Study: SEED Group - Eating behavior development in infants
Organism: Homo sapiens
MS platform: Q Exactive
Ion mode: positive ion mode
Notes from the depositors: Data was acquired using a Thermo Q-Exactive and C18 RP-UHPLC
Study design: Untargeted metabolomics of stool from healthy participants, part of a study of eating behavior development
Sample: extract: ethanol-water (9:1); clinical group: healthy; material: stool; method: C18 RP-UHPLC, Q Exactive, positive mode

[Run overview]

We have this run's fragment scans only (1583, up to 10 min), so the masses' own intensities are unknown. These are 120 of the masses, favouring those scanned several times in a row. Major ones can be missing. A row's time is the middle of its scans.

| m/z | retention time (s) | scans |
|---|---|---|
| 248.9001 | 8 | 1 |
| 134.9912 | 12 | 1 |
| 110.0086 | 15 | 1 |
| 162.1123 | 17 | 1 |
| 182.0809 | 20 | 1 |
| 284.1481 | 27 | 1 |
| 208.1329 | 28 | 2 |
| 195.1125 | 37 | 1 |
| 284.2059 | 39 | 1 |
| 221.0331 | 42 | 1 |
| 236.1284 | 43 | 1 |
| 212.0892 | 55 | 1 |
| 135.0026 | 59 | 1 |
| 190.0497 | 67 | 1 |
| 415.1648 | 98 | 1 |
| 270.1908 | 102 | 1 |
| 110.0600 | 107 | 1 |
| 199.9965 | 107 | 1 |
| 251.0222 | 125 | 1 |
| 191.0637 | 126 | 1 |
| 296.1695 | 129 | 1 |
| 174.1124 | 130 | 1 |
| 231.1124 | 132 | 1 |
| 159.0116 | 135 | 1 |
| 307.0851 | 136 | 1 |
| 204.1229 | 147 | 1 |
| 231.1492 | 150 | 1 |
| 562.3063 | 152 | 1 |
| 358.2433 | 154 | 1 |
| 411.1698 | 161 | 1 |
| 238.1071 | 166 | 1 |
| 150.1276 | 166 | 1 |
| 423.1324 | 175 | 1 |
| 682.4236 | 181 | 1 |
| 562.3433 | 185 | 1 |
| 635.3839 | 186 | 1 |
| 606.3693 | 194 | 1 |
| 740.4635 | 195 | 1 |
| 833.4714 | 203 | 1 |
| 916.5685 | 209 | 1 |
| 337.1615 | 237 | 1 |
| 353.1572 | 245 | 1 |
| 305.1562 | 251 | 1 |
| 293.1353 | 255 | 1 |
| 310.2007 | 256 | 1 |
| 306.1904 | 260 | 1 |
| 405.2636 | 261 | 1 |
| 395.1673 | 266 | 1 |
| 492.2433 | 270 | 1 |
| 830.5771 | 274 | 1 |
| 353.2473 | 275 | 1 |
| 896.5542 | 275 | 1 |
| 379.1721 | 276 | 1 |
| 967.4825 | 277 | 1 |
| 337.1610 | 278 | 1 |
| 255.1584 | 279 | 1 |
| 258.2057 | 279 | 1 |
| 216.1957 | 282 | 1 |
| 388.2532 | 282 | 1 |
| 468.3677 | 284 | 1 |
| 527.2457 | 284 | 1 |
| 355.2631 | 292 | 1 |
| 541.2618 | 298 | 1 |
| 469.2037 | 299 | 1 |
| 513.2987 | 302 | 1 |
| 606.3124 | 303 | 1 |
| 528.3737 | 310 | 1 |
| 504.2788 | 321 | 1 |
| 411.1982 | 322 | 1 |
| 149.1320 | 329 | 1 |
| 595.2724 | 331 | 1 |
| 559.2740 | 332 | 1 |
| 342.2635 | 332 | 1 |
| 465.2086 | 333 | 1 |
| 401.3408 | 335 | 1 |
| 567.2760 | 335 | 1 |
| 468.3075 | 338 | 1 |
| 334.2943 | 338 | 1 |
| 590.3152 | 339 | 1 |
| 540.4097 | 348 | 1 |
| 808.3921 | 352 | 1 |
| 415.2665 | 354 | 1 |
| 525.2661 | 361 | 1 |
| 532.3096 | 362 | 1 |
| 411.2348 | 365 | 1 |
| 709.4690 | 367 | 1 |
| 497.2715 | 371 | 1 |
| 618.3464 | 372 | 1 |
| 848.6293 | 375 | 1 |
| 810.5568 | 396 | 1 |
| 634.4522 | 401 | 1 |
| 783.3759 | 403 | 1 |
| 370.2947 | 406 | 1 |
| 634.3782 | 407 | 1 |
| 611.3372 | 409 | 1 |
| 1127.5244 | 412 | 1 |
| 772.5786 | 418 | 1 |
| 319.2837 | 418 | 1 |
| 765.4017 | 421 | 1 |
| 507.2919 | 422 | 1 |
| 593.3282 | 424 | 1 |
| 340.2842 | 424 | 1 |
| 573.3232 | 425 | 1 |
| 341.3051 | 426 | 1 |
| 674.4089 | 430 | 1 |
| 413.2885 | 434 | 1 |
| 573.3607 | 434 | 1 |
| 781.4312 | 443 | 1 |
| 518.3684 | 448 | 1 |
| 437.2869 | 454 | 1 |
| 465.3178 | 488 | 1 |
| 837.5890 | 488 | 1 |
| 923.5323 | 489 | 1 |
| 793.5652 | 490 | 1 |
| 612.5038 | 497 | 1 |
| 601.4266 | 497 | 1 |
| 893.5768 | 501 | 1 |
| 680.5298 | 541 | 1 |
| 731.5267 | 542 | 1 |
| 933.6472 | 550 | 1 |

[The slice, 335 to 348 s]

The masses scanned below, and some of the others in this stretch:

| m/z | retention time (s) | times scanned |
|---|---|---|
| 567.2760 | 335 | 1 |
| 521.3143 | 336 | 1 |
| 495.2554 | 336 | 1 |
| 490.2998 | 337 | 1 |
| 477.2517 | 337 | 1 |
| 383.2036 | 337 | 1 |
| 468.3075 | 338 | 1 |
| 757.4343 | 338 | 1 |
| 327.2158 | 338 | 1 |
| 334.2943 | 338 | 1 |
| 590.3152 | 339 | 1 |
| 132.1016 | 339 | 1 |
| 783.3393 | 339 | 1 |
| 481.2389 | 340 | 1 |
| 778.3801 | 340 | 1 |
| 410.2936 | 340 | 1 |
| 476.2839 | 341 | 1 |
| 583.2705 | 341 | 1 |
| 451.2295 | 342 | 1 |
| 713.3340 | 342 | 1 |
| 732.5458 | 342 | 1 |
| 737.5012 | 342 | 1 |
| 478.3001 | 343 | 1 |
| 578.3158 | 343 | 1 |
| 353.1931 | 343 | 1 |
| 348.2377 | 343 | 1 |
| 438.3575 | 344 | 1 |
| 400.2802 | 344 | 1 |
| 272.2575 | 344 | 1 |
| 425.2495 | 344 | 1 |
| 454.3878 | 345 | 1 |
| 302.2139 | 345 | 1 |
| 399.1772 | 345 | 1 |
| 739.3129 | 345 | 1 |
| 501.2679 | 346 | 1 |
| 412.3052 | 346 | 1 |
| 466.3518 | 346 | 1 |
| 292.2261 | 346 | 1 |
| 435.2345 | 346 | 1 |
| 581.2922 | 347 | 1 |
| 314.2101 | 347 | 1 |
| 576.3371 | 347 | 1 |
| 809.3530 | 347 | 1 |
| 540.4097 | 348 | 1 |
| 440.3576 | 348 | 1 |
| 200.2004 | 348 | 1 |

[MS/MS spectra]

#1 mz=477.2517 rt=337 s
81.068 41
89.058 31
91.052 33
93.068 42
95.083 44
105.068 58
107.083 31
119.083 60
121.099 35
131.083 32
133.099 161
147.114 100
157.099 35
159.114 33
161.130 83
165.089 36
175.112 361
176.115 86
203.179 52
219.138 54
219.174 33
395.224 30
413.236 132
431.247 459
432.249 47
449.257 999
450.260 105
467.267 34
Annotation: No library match. No confident formula. Mass differences fit CO to 449.257, CH2O2 to 431.247, CH2O2 + H2O to 413.236.

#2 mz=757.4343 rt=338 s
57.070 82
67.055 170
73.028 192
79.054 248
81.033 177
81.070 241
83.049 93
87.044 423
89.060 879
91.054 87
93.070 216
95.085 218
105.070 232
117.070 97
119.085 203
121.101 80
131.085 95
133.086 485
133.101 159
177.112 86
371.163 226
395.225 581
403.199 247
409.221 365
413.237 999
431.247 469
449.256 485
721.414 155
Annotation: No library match. No confident formula. Mass differences fit 2 H2O to 721.414. By mass alone: 131.085 C10H11+, 121.101 C9H13+, 119.085 C9H11+, 117.070 C9H9+, 105.070 C8H9+, 95.085 C7H11+, 93.070 C7H9+, 91.054 C7H7+, 89.060 C4H9O2+, 87.044 C4H7O2+, 83.049 C5H7O+, 81.070 C6H9+, 81.033 C5H5O+, 79.054 C6H7+, 73.028 C3H5O2+, 67.055 C5H7+, 57.070 C4H9+. Possible markers: 89.060 (polyethylene glycol unit).

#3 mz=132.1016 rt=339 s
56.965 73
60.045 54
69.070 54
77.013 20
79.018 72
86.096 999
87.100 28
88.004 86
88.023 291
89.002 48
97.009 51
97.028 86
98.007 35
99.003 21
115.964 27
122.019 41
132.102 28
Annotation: Tentatively Leucine, CC(C)CC(N)C(=O)O or a related isomer (C6H13NO2, [M+H]+). Likely class: Carboxylic acids and derivatives.
Peaks: 60.045 C2H6NO+ (loss of C4H8O) | 69.070 C5H9+ (loss of CH5NO2) | 86.096 C5H12N+ (loss of CH2O2) | 132.102 C6H14NO2+ precursor

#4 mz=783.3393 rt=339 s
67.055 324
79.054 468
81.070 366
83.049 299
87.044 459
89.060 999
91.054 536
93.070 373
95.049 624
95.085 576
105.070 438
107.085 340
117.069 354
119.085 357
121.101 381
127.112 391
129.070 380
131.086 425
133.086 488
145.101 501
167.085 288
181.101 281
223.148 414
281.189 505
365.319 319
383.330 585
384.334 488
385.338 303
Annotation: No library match. No confident formula. By mass alone: 145.101 C11H13+, 131.086 C10H11+, 129.070 C10H9+, 127.112 C8H15O+, 121.101 C9H13+, 119.085 C9H11+, 117.069 C9H9+, 107.085 C8H11+, 105.070 C8H9+, 95.085 C7H11+, 95.049 C6H7O+, 93.070 C7H9+, 91.054 C7H7+, 89.060 C4H9O2+, 87.044 C4H7O2+, 83.049 C5H7O+, 81.070 C6H9+, 79.054 C6H7+, 67.055 C5H7+. Possible markers: 91.054 (benzyl or tropylium), 89.060 (polyethylene glycol unit).

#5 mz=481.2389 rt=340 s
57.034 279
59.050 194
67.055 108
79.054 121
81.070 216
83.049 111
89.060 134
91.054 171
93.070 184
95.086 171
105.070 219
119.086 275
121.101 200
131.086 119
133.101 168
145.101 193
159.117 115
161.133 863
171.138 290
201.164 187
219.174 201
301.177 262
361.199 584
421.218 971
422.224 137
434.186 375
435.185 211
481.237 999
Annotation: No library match. No confident formula. Mass differences fit C2H4O2 to 421.218, C6H12O6 to 301.177. By mass alone: 171.138 C10H19O2+, 161.133 C12H17+, 159.117 C12H15+, 145.101 C11H13+, 131.086 C10H11+, 121.101 C9H13+, 119.086 C9H11+, 105.070 C8H9+, 95.086 C7H11+, 93.070 C7H9+, 91.054 C7H7+, 89.060 C4H9O2+, 83.049 C5H7O+, 81.070 C6H9+, 79.054 C6H7+, 67.055 C5H7+, 59.050 C3H7O+, 57.034 C3H5O+. Possible markers: 91.054 (benzyl or tropylium).

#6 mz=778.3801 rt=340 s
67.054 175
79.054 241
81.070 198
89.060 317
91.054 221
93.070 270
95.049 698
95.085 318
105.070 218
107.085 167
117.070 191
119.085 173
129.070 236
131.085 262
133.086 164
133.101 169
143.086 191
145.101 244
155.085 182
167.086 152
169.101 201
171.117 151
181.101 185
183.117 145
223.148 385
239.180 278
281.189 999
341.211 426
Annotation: Best ion formula, uncertain: C36H60NO17+.
Peaks: 67.054 C5H7+ | 79.054 C6H7+ | 81.070 C6H9+ | 89.060 C4H9O2+ | 91.054 C7H7+ | 93.070 C7H9+ | 95.049 C6H7O+ | 95.085 C7H11+ | 105.070 C8H9+ | 107.085 C8H11+ | 117.070 C9H9+ | 119.085 C9H11+ | 129.070 C10H9+ | 131.085 C10H11+ | 143.086 C11H11+ | 145.101 C11H13+ | 155.085 C12H11+ | 167.086 C13H11+ | 169.101 C13H13+ | 171.117 C13H15+ | 181.101 C14H13+ | 183.117 C14H15+ | 223.148 C17H19+ | 239.180 C18H23+ | 281.189 C20H25O+ | 341.211 C22H29O3+

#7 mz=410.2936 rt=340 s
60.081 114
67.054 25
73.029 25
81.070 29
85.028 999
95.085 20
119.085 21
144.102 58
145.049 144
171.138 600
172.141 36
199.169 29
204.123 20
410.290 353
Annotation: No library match. Candidate ion formulas, none certain: C20H44NO5S+, score 0.11. By mass alone: 171.138 C10H19O2+, 144.102 C7H14NO2+, 85.028 C4H5O2+, 60.081 C3H10N+. Possible markers: 85.028 (the acylcarnitine marker).

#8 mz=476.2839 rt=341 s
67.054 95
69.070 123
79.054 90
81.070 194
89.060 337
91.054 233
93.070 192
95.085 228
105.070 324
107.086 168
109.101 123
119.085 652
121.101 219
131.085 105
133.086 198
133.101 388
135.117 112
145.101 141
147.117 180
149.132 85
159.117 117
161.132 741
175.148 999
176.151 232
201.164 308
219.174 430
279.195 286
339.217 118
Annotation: Best ion formula, uncertain: C21H43NNaO9+. Another ion of the same compound would help confirm this.
Peaks: 67.054 C5H7+ | 69.070 C5H9+ | 79.054 C6H7+ | 81.070 C6H9+ | 89.060 C4H9O2+ | 91.054 C7H7+ | 93.070 C7H9+ | 95.085 C7H11+ | 105.070 C8H9+ | 107.086 C8H11+ | 109.101 C8H13+ | 119.085 C9H11+ | 121.101 C9H13+ | 131.085 C10H11+ | 135.117 C10H15+ | 145.101 C11H13+ | 147.117 C11H15+ | 149.132 C11H17+ | 159.117 C12H15+ | 161.132 C12H17+ | 175.148 C13H19+ | 201.164 C15H21+ | 219.174 C15H23O+ | 339.217 C19H31O5+

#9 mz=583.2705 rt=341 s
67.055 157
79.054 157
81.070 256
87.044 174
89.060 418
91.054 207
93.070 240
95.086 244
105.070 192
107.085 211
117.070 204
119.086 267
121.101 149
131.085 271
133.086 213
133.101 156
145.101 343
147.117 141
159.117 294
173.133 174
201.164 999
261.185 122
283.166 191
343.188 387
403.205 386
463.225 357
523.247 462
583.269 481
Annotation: Likely formula C27H44O12 ([M+Na]+, ion C27H44NaO12+). Another ion of the same compound would help confirm this.
Peaks: 67.055 C5H7+ | 79.054 C6H7+ | 81.070 C6H9+ | 87.044 C4H7O2+ | 89.060 C4H9O2+ | 91.054 C7H7+ | 93.070 C7H9+ | 95.086 C7H11+ | 105.070 C8H9+ | 107.085 C8H11+ | 117.070 C9H9+ | 119.086 C9H11+ | 121.101 C9H13+ | 131.085 C10H11+ | 145.101 C11H13+ | 147.117 C11H15+ | 159.117 C12H15+ | 173.133 C13H17+ | 201.164 C15H21+ | 261.185 C17H25O2+ | 283.166 C17H24NaO2+ | 343.188 C19H28NaO4+ | 583.269 C27H44NaO12+ precursor

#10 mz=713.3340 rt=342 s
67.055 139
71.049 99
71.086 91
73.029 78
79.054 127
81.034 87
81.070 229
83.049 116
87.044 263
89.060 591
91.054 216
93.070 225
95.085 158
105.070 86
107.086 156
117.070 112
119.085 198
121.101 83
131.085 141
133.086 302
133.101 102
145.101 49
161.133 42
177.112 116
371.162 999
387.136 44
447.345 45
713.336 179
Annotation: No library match. Candidate ion formulas, none certain: C30H53N2O17+, score 0.24; C35H53O15+, score 0.13. By mass alone: 131.085 C10H11+, 121.101 C9H13+, 119.085 C9H11+, 117.070 C9H9+, 107.086 C8H11+, 105.070 C8H9+, 95.085 C7H11+, 93.070 C7H9+, 91.054 C7H7+, 89.060 C4H9O2+, 87.044 C4H7O2+, 83.049 C5H7O+, 81.070 C6H9+, 81.034 C5H5O+, 79.054 C6H7+, 73.029 C3H5O2+, 71.086 C5H11+, 71.049 C4H7O+, 67.055 C5H7+. Possible markers: 91.054 (benzyl or tropylium), 89.060 (polyethylene glycol unit).

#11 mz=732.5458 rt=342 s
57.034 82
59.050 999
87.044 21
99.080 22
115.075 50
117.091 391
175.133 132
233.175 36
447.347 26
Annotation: Best structure, with high confidence: PPG (12), CC(O)COC(C)COC(C)COC(C)COC(C)COC(C)COC(C)COC(C)COC(C)COC(C)COC(C)COC(C)CO (C36H74O13, [M+NH4]+). Likely class: Organooxygen compounds.
Peaks: 57.034 C3H5O+ | 59.050 C3H7O+ | 115.075 C6H11O2+ | 117.091 C6H13O2+ | 175.133 C9H19O3+
Ranked candidates for C36H74O13 [M+NH4]+: PPG (12), CC(O)COC(C)COC(C)COC(C)COC(C)COC(C)COC(C)COC(C)COC(C)COC(C)COC(C)COC(C)CO, p=0.95 | other, p=0.05

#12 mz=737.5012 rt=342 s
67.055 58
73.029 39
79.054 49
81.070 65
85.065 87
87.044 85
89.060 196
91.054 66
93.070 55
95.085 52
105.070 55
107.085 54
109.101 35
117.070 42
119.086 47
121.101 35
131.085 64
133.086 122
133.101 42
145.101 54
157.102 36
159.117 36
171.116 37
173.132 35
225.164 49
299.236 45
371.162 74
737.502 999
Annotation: Appears at about the same time as scan 11, and together they fit one molecule, C36H74O13, as [M+NH4]+ there and [M+Na]+ here. [M+Na]+ of C36H74O13, probably PPG (12), CC(O)COC(C)COC(C)COC(C)COC(C)COC(C)COC(C)COC(C)COC(C)COC(C)COC(C)COC(C)CO. Likely class: Organooxygen compounds. Another ion of the same compound would help confirm this.
Peaks: 67.055 C5H7+ | 73.029 C3H5O2+ | 79.054 C6H7+ | 81.070 C6H9+ | 85.065 C5H9O+ | 87.044 C4H7O2+ | 89.060 C4H9O2+ from *COC(C)CO | 91.054 C7H7+ | 93.070 C7H9+ | 95.085 C7H11+ | 105.070 C8H9+ | 107.085 C8H11+ | 109.101 C8H13+ | 117.070 C9H9+ | 119.086 C9H11+ | 121.101 C9H13+ | 131.085 C10H11+ | 145.101 C11H13+ | 157.102 C12H13+ | 159.117 C12H15+ | 171.116 C13H15+ | 173.132 C13H17+ | 225.164 C17H21+ | 299.236 C21H31O+ | 737.502 C36H74NaO13+ precursor

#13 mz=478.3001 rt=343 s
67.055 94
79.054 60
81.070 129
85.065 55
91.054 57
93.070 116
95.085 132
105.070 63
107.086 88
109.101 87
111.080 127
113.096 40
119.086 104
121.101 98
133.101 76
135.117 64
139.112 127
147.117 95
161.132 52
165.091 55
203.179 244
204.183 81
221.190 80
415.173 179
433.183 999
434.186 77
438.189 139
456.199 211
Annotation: Best ion formula, uncertain: C23H44NO9+. This spectrum alone may not be enough to confirm it. Some main peaks are unassigned, so the spectrum may be mixed.

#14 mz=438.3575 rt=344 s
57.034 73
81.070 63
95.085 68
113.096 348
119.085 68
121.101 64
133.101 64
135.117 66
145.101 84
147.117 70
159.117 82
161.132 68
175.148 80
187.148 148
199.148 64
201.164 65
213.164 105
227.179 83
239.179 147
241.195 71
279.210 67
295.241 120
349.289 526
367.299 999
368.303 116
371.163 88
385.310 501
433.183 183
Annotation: Tentatively CCC(=O)CCC(C)C1CCC2C3C(O)CC4CC(O)CCC4(C)C3CC(O)C12C or a related isomer (C26H44O4, [M+NH4]+). Likely class: Steroids and steroid derivatives.
Peaks: 57.034 C3H5O+ | 81.070 C6H9+ | 95.085 C7H11+ | 113.096 C7H13O+ | 119.085 C9H11+ | 121.101 C9H13+ | 135.117 C10H15+ | 145.101 C11H13+ | 147.117 C11H15+ | 159.117 C12H15+ | 161.132 C12H17+ | 175.148 C13H19+ | 187.148 C14H19+ | 199.148 C15H19+ | 201.164 C15H21+ | 213.164 C16H21+ | 227.179 C17H23+ | 239.179 C18H23+ | 349.289 C26H37+ | 367.299 C26H39O+ | 385.310 C26H41O2+ (loss of 2 H2O + NH3)
Ranked candidates for C26H44O4 [M+NH4]+: CCC(=O)CCC(C)C1CCC2C3C(O)CC4CC(O)CCC4(C)C3CC(O)C12C, p=0.40 | CC(C=O)CC(C)C1CCC2C3C(O)C(C)C4CC(O)CCC4(C)C3CC(O)C12C, p=0.07 | CC(=O)CCC(C)C1CCC2C3C(O)CC4(C)CC(O)CCC4(C)C3CC(O)C12C, p=0.04 | CCC(=O)CCC(C)C1CCC2C3CC(O)C4CC(O)CCC4(C)C3CC(O)C12C, p=0.04 | other, p=0.45

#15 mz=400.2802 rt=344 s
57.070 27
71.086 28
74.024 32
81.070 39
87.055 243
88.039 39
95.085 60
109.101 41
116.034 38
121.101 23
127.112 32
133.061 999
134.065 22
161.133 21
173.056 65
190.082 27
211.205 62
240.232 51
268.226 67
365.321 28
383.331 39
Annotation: Tentatively CCCCCCCCCCCCCC(=O)NCC(=O)NC(CC(N)=O)C(=O)O or a related isomer (C20H37N3O5, [M+H]+). Likely class: Carboxylic acids and derivatives.
Peaks: 87.055 C3H7N2O+ | 95.085 C7H11+ | 109.101 C8H13+ | 133.061 C4H9N2O3+ | 173.056 C6H9N2O4+ | 211.205 C14H27O+ | 240.232 C15H30NO+ | 268.226 C16H30NO2+

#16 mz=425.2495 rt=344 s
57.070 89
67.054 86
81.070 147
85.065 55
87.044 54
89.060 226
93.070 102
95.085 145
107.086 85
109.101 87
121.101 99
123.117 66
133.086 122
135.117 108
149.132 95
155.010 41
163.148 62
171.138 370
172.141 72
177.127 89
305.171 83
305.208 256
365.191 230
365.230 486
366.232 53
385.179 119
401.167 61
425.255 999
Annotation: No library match. Candidate ion formulas, none certain: C21H38NaO7+, score 0.08. Mass differences fit C2H4O2 to 365.230. By mass alone: 171.138 C10H19O2+, 163.148 C12H19+, 149.132 C11H17+, 135.117 C10H15+, 123.117 C9H15+, 121.101 C9H13+, 109.101 C8H13+, 107.086 C8H11+, 95.085 C7H11+, 93.070 C7H9+, 89.060 C4H9O2+, 87.044 C4H7O2+, 85.065 C5H9O+, 81.070 C6H9+, 67.054 C5H7+, 57.070 C4H9+. Possible markers: 89.060 (polyethylene glycol unit).

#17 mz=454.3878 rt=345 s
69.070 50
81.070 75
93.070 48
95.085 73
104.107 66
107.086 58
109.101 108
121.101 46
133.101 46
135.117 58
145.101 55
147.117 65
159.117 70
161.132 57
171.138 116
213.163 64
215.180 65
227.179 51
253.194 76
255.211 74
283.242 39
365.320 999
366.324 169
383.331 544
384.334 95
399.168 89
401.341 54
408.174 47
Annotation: Likely formula C27H48O4 ([M+NH4]+, ion C27H52NO4+). Likely class: Steroids and steroid derivatives.
Peaks: 69.070 C5H9+ | 81.070 C6H9+ | 93.070 C7H9+ | 95.085 C7H11+ | 107.086 C8H11+ | 109.101 C8H13+ | 121.101 C9H13+ | 135.117 C10H15+ | 145.101 C11H13+ | 147.117 C11H15+ | 159.117 C12H15+ | 161.132 C12H17+ | 171.138 C10H19O2+ | 213.163 C16H21+ | 215.180 C16H23+ | 227.179 C17H23+ | 365.320 C27H41+ | 383.331 C27H43O+ | 401.341 C27H45O2+ (loss of 2 H2O + NH3)
Ranked candidates for C27H48O4 [M+NH4]+: Cholestane-3,7,12,25-tetrol, CC(CCCC(C)(C)O)C1CCC2C3C(O)CC4CC(O)CCC4(C)C3CC(O)C12C, p=0.11 | 5beta-cholestane-3alpha,7alpha,12alpha,26-tetrol, CC(CO)CCCC(C)C1CCC2C3C(O)CC4CC(O)CCC4(C)C3CC(O)C12C, p=0.08 | 5beta-cholestane-3alpha,7alpha,12alpha,24-tetrol, CC(C)C(O)CCC(C)C1CCC2C3C(O)CC4CC(O)CCC4(C)C3CC(O)C12C, p=0.05 | 5beta-Cholestane-3alpha,7alpha,12alpha,23-tetrol, CC(C)CC(O)CC(C)C1CCC2C3C(O)CC4CC(O)CCC4(C)C3CC(O)C12C, p=0.03 | other, p=0.73

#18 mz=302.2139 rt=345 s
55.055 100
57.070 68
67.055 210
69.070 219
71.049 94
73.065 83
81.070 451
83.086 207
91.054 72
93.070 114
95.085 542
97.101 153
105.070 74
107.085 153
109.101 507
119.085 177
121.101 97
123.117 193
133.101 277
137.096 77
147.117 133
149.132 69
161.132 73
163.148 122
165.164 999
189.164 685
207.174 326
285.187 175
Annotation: Best ion formula, uncertain: C16H32NO2S+.
Peaks: 55.055 C4H7+ | 57.070 C4H9+ | 67.055 C5H7+ | 69.070 C5H9+ | 71.049 C4H7O+ | 73.065 C4H9O+ | 81.070 C6H9+ | 83.086 C6H11+ | 91.054 C7H7+ | 93.070 C7H9+ | 95.085 C7H11+ | 97.101 C7H13+ | 105.070 C8H9+ | 107.085 C8H11+ | 109.101 C8H13+ | 119.085 C9H11+ | 121.101 C9H13+ | 123.117 C9H15+ | 137.096 C9H13O+ | 147.117 C11H15+ | 149.132 C11H17+ | 161.132 C12H17+ | 163.148 C12H19+ | 165.164 C12H21+ | 189.164 C14H21+ | 207.174 C14H23O+ | 285.187 C16H29O2S+ (loss of NH3)

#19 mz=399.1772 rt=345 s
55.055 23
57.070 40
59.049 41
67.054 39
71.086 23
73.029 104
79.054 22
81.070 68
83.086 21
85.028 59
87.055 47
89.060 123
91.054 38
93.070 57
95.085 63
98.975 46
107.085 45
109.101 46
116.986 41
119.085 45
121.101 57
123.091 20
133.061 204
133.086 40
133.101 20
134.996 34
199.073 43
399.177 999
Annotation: Likely formula C21H28O6 ([M+Na]+, ion C21H28NaO6+). This scan alone may not settle the call.
Peaks: 55.055 C4H7+ | 57.070 C4H9+ | 59.049 C3H7O+ | 67.054 C5H7+ | 71.086 C5H11+ | 73.029 C3H5O2+ | 79.054 C6H7+ | 81.070 C6H9+ | 83.086 C6H11+ | 85.028 C4H5O2+ | 91.054 C7H7+ | 93.070 C7H9+ | 95.085 C7H11+ | 107.085 C8H11+ | 109.101 C8H13+ | 119.085 C9H11+ | 121.101 C9H13+ | 199.073 C11H12NaO2+ | 399.177 C21H28NaO6+ precursor

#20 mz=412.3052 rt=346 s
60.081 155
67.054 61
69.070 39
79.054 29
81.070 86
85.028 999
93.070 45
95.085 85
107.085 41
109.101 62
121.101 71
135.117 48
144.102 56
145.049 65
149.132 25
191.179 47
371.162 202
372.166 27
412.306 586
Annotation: Level 3: CAR 16:2;O | C23H41NO5 | [M+H]+. The places of the oxygens and of any double bond are not determined.
Peaks: 60.081 C3H10N+ | 67.054 C5H7+ | 81.070 C6H9+ | 85.028 C4H5O2+ | 93.070 C7H9+ | 95.085 C7H11+ | 107.085 C8H11+ | 109.101 C8H13+ | 121.101 C9H13+ | 135.117 C10H15+ | 144.102 C7H14NO2+ | 145.049 C6H9O4+ | 191.179 C14H23+ | 412.306 C23H42NO5+ precursor

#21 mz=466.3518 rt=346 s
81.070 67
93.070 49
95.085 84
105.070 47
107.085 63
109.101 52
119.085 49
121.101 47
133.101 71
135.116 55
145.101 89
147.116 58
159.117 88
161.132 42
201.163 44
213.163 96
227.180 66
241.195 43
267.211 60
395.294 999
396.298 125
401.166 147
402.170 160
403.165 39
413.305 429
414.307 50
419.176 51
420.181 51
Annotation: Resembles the [M+NH4]+ spectrum of trihydroxycholestanoic acid (CC(CCCC(C)C1CCC2C3C(O)CC4CC(O)CCC4(C)C3CC(O)C12C)C(=O)O, m/z 468.3684); the precursor differs by -H2. That gives C27H44O5 ([M+NH4]+). Probably two fewer hydrogens (one more ring or double bond); the site is not known. The scaffold is a hypothesis.
Peaks: 81.070 C6H9+ | 93.070 C7H9+ | 95.085 C7H11+ | 105.070 C8H9+ | 107.085 C8H11+ | 109.101 C8H13+ | 119.085 C9H11+ | 121.101 C9H13+ | 135.116 C10H15+ | 145.101 C11H13+ | 147.116 C11H15+ | 159.117 C12H15+ | 161.132 C12H17+ | 201.163 C15H21+ | 213.163 C16H21+ | 227.180 C17H23+ | 241.195 C18H25+ | 395.294 C27H39O2+ | 413.305 C27H41O3+ (loss of 2 H2O + NH3)

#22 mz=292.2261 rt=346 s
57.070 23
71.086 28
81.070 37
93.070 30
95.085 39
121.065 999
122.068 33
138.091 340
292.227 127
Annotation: C18H29NO2, seen as [M+H]+. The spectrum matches N-[2-(4-hydroxyphenyl)ethyl]decanamide, CCCCCCCCCC(=O)NCCc1ccc(O)cc1 (MSI level 2). (Benzenoids / Phenols).
Peaks: 57.070 C4H9+ from *CCCC | 71.086 C5H11+ from *CCCCC | 81.070 C6H9+ | 93.070 C7H9+ | 95.085 C7H11+ | 121.065 C8H9O+ from *CCc1ccc(O)cc1 | 138.091 C8H12NO+ from *NCCc1ccc(O)cc1 | 292.227 C18H30NO2+ precursor

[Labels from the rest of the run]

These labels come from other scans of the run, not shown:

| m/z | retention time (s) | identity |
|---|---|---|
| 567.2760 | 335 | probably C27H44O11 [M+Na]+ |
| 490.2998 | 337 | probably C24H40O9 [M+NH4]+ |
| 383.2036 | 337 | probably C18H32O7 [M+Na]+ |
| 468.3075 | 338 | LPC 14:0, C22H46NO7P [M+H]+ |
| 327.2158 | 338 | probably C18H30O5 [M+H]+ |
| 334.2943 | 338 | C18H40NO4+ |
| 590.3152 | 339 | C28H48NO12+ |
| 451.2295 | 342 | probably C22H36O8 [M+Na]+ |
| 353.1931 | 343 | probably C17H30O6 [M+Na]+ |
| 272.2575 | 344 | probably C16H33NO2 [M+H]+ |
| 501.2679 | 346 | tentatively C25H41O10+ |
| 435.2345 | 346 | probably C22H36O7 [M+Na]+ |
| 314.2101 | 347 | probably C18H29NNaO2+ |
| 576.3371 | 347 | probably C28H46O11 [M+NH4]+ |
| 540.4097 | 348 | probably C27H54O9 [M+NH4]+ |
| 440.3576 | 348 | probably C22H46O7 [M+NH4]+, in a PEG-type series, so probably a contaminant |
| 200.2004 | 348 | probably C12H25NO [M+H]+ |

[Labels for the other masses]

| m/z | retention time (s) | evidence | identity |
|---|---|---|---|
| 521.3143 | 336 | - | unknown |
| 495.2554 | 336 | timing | probably [M+Na]+ of the molecule that gives 490.2998 (C24H40O9) |
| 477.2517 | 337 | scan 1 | unknown |
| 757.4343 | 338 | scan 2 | unknown |
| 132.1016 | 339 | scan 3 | tentatively Leucine or an isomer, C6H13NO2 [M+H]+ |
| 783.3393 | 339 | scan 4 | unknown |
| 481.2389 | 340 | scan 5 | unknown |
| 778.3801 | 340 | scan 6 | tentatively C36H60NO17+ |
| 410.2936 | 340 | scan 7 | unknown |
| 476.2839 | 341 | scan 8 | tentatively C21H43NNaO9+ |
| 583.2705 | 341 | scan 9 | probably C27H44O12 [M+Na]+ |
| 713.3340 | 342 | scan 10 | unknown |
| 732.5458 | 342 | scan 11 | PPG (12), C36H74O13 [M+NH4]+, usually a lab contaminant |
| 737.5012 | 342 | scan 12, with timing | probably [M+Na]+ of the molecule that gives 732.5458 (PPG (12)), usually a lab contaminant |
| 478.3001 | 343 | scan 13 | tentatively C23H44NO9+ (the spectrum may be mixed) |
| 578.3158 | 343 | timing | probably [M+NH4]+ of the molecule that gives 583.2705 (C27H44O12) |
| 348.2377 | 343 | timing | probably [M+NH4]+ of the molecule that gives 353.1931 (C17H30O6) |
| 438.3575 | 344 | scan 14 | tentatively CCC(=O)CCC(C)C1CCC2C3C(O)CC4CC(O)CCC4(C)C3CC(O)C12C or an isomer, C26H44O4 [M+NH4]+ |
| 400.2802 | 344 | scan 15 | tentatively CCCCCCCCCCCCCC(=O)NCC(=O)NC(CC(N)=O)C(=O)O or an isomer, C20H37N3O5 [M+H]+ |
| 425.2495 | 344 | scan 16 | unknown |
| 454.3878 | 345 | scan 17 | probably C27H48O4 [M+NH4]+ |
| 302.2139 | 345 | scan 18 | tentatively C16H32NO2S+ |
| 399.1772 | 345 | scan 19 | probably C21H28O6 [M+Na]+ |
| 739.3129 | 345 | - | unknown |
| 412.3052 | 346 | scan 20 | CAR 16:2;O, C23H41NO5 [M+H]+ |
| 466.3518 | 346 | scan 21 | probably C27H44O5 [M+NH4]+ |
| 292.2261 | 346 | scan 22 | putatively N-[2-(4-hydroxyphenyl)ethyl]decanamide, C18H29NO2 [M+H]+ |
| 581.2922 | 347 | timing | probably [M+Na]+ of the molecule that gives 576.3371 (C28H46O11) |
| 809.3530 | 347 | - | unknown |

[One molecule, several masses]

- At 337 s, 2 masses probably come from one molecule, C24H40O9: 490.2998 [M+NH4]+ and 495.2554 [M+Na]+.
- At 341 s, 2 masses probably come from one molecule, C27H44O12: 583.2705 [M+Na]+ and 578.3158 [M+NH4]+.
- At 342 s, 2 masses probably come from one molecule, PPG (12) (C36H74O13), usually a lab contaminant: 732.5458 [M+NH4]+ and 737.5012 [M+Na]+.
- At 343 s, 2 masses probably come from one molecule, C17H30O6: 353.1931 [M+Na]+ and 348.2377 [M+NH4]+.
- At 347 s, 2 masses probably come from one molecule, C28H46O11: 576.3371 [M+NH4]+ and 581.2922 [M+Na]+.